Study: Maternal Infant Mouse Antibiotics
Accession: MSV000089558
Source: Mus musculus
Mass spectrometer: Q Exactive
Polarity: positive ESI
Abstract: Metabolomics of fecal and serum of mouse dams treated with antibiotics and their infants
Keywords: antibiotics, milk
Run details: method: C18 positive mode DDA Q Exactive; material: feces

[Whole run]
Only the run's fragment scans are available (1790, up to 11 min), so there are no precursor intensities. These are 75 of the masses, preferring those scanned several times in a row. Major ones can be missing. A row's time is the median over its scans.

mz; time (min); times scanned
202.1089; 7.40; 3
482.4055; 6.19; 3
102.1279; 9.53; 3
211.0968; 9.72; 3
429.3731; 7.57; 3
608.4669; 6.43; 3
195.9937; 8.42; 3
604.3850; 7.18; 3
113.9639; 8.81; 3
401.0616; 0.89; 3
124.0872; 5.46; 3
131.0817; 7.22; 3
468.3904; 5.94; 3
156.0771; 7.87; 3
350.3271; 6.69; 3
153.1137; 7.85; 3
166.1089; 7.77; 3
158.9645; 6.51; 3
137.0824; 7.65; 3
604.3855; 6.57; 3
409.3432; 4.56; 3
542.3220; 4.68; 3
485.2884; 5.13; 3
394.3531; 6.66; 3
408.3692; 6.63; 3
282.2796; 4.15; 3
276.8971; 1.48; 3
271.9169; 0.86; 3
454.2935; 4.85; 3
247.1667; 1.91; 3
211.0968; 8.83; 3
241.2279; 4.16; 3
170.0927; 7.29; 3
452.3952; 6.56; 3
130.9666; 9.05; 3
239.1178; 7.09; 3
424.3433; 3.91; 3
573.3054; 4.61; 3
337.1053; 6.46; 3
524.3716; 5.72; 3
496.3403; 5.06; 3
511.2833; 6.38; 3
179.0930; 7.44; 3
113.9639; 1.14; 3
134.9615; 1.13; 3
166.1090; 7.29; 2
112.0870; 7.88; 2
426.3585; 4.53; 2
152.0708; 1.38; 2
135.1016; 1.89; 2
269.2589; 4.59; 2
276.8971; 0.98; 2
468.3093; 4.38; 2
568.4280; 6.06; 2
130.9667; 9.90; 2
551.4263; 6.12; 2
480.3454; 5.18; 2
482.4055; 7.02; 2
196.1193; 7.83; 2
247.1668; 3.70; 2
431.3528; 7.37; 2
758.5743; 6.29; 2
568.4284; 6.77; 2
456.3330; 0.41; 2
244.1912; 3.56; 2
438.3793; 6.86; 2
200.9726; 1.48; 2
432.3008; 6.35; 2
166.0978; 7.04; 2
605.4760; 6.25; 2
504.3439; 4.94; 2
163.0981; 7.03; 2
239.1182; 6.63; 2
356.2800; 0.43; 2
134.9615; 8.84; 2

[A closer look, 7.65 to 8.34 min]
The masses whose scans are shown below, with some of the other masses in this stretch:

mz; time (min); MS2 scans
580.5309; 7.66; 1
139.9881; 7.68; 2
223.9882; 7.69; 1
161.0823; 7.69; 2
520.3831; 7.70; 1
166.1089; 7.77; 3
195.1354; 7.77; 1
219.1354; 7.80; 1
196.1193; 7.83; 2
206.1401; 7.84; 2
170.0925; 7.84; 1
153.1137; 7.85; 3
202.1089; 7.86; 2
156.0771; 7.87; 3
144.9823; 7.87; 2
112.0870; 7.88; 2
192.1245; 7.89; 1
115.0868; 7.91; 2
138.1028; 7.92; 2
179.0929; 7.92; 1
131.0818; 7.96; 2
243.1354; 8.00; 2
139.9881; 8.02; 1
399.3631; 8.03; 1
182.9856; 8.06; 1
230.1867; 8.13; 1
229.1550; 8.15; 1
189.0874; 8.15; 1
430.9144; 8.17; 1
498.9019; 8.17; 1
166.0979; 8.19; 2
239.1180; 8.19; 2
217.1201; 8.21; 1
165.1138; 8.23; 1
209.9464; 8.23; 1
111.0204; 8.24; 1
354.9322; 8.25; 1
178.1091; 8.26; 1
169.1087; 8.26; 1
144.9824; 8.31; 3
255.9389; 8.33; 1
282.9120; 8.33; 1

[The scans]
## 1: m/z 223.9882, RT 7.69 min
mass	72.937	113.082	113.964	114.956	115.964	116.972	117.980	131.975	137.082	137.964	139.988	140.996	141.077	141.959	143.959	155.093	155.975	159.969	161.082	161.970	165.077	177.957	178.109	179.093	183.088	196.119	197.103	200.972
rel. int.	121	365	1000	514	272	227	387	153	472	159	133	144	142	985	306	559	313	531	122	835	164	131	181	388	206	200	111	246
Unassigned.

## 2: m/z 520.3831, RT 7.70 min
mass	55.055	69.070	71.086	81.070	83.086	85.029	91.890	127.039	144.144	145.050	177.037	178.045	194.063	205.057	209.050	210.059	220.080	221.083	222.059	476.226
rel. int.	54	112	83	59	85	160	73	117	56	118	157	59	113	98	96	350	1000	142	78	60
Formula candidates: C31H54NO3S+, score 0.62. Top candidate: [M+H]+ of C31H53NO3S. If C31H54NO3S+: fragment formulas: 222.059 C11H12NO2S+, 220.080 C12H14NOS+, 210.059 C10H12NO2S+, 194.063 C10H12NOS+, 177.037 C10H9OS+, 127.039 C6H7O3+, 85.029 C4H5O2+, 83.086 C6H11+, 81.070 C6H9+, 71.086 C5H11+, 69.070 C5H9+, 55.055 C4H7+.

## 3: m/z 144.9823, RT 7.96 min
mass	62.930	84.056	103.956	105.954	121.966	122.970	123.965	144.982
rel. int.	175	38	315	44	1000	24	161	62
Reads as inorganic or metal-containing ion. (p = 0.80)

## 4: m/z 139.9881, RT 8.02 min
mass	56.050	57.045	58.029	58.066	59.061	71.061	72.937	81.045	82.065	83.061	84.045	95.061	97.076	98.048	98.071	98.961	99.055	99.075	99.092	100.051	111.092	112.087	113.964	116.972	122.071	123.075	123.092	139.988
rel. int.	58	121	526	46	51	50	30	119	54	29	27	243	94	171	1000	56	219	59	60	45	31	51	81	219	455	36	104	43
Reads as inorganic or metal-containing ion. This scan alone may not settle the call. (p = 0.78)

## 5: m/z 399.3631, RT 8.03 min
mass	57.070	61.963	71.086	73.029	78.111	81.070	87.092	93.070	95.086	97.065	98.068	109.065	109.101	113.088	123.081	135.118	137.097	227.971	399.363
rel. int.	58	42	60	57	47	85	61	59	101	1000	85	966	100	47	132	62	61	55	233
C28H47O+; most likely C28H46O as [M+H]+. No structure assigned. (p = 0.94). Likely class: Steroids and steroid derivatives.
Peaks:
57.070: C4H9+
71.086: C5H11+
81.070: C6H9+
93.070: C7H9+
95.086: C7H11+
97.065: C6H9O+
109.065: C7H9O+
109.101: C8H13+
123.081: C8H11O+
135.118: C10H15+
137.097: C9H13O+
399.363: C28H47O+ (precursor)

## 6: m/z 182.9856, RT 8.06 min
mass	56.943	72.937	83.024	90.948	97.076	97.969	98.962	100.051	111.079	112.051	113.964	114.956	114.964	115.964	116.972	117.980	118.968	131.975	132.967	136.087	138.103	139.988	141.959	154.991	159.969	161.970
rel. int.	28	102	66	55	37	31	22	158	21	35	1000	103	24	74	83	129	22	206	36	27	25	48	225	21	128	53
Reads as inorganic or metal-containing ion. (p = 0.80)

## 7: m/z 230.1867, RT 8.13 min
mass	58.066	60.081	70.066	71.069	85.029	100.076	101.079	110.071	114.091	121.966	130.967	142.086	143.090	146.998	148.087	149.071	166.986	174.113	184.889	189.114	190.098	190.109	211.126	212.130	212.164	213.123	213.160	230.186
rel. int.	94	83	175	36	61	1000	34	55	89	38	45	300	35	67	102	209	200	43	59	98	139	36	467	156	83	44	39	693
C11H24N3O2+; most likely C11H23N3O2 as [M+H]+. No structure assigned. (p = 0.77).
Peaks:
58.066: C3H8N+ (loss of C8H16N2O2)
60.081: C3H10N+ (loss of C8H14N2O2)
70.066: C4H8N+ (loss of C7H16N2O2)
85.029: C4H5O2+ (loss of C7H19N3)
100.076: C5H10NO+ (loss of C6H14N2O)
110.071: C5H8N3+
114.091: C6H12NO+ (loss of C5H12N2O)
142.086: C7H12NO2+ (loss of C4H12N2)
230.186: C11H24N3O2+ (precursor)

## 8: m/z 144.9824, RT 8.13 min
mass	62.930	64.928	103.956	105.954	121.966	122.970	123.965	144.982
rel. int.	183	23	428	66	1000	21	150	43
Reads as inorganic or metal-containing ion. (p = 0.80)

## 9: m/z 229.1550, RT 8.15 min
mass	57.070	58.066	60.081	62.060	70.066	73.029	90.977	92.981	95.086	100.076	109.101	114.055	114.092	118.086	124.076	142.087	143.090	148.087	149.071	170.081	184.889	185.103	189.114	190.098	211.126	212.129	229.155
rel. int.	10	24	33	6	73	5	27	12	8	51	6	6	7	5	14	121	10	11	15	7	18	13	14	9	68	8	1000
[M]+ of C11H21N2O3; best candidate, uncertain: Tmap, CC(C(=O)N1CCCC1C(=O)[O-])[N+](C)(C)C. (p = 0.65). Likely class: Carboxylic acids and derivatives.
Structure candidates for C11H20N2O3 [M]+, most likely first:
Tmap, CC(C(=O)N1CCCC1C(=O)[O-])[N+](C)(C)C, p=0.65
not listed, p=0.35
Peaks:
57.070: C4H9+ (loss of C7H12N2O3)
58.066: C3H8N+ (loss of C8H13NO3)
60.081: C3H10N+ (loss of C8H11NO3)
62.060: C2H8NO+ (loss of C9H13NO2)
70.066: C4H8N+ (loss of C7H13NO3)
73.029: C3H5O2+ (loss of C8H16N2O)
95.086: C7H11+ (loss of C4H10N2O3)
100.076: C5H10NO+ (loss of C6H11NO2)
109.101: C8H13+ (loss of C3H8N2O3)
114.055: C5H8NO2+ (loss of C6H13NO)
114.092: C6H12NO+ (loss of C5H9NO2)
118.086: C5H12NO2+ (loss of C6H9NO)
124.076: C7H10NO+ (loss of C4H11NO2)
142.087: C7H12NO2+ (loss of C4H9NO)
149.071: C8H9N2O+
170.081: C8H12NO3+ (loss of C3H9N)
229.155: C11H21N2O3+ (precursor)

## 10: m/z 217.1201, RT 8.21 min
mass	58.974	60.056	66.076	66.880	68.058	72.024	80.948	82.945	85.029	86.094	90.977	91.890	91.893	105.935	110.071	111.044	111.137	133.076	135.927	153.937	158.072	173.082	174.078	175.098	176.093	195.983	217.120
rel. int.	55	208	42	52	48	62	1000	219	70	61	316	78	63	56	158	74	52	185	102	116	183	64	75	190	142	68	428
Tentative composition C10H13N6+. This scan alone may not settle the call.

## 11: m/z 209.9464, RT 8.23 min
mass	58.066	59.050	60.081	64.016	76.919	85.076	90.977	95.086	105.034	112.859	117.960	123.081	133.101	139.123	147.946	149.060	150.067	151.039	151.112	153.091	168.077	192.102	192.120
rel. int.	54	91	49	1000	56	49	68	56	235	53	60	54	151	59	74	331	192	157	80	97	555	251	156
Unassigned.

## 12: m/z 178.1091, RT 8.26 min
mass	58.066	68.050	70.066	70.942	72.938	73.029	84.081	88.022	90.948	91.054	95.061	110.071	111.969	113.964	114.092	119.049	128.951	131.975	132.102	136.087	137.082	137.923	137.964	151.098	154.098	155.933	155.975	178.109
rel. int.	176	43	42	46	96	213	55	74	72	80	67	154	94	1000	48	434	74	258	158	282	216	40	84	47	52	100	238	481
Tentative composition C8H12N5+. Some main peaks are unassigned, so the spectrum may be mixed.

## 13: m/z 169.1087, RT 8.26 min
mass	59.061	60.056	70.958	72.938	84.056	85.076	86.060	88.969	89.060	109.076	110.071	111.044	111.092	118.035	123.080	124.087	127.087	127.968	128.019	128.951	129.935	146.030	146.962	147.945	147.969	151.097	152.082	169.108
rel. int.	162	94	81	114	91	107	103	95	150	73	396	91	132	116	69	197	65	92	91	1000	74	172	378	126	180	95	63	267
Ion formula C7H13N4O+; adduct and structure open. This scan alone may not settle the call. Some main peaks are unassigned, so the spectrum may be mixed.

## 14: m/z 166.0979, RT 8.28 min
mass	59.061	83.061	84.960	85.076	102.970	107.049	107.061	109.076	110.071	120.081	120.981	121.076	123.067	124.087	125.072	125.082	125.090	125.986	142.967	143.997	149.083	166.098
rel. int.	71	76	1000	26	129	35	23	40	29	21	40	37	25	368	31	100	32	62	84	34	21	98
Tentative composition C8H12N3O+. Some main peaks are unassigned, so the spectrum may be mixed.

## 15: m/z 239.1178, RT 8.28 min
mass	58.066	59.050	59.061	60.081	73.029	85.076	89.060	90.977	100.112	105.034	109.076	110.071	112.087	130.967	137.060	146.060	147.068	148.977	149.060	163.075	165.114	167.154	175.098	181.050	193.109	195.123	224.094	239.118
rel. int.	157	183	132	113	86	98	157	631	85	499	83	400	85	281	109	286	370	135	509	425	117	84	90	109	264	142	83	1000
Tentative composition C15H15N2O+. This scan alone may not settle the call.

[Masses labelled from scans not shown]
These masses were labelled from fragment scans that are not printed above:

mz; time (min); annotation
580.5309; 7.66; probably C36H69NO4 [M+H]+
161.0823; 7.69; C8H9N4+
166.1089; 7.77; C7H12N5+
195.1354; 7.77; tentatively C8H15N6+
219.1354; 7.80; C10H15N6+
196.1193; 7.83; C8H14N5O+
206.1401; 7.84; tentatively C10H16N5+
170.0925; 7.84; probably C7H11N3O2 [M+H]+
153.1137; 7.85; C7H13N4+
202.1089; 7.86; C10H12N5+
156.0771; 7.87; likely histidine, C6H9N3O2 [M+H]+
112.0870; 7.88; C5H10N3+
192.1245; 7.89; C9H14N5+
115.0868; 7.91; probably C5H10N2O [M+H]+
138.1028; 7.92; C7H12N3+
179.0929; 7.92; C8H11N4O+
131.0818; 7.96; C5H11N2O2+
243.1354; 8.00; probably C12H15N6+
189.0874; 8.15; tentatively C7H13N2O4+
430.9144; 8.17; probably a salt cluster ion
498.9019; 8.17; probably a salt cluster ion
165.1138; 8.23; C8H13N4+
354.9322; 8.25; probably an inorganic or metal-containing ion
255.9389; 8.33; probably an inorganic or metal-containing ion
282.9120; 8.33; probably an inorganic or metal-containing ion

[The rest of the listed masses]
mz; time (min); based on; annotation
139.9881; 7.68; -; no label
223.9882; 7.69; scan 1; no label
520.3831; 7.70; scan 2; no label
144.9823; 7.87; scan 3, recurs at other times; probably an inorganic or metal-containing ion (perhaps background, or a peak's tail)
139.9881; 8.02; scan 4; probably an inorganic or metal-containing ion
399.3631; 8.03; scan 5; probably C28H46O [M+H]+
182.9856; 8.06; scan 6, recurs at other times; probably an inorganic or metal-containing ion (perhaps background, or a peak's tail)
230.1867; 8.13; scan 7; probably C11H23N3O2 [M+H]+
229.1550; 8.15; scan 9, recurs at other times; tentatively Tmap, C11H21N2O3 [M]+ (perhaps background, or a peak's tail)
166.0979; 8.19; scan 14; tentatively C8H12N3O+ (the spectrum may be mixed)
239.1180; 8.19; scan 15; tentatively C15H15N2O+
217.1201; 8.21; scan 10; tentatively C10H13N6+
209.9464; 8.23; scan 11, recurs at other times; no label (perhaps background, or a peak's tail)
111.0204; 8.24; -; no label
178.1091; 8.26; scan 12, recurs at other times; tentatively C8H12N5+ (the spectrum may be mixed) (perhaps background, or a peak's tail)
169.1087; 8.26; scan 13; probably C7H13N4O+ (the spectrum may be mixed)
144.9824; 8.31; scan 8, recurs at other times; probably an inorganic or metal-containing ion (perhaps background, or a peak's tail)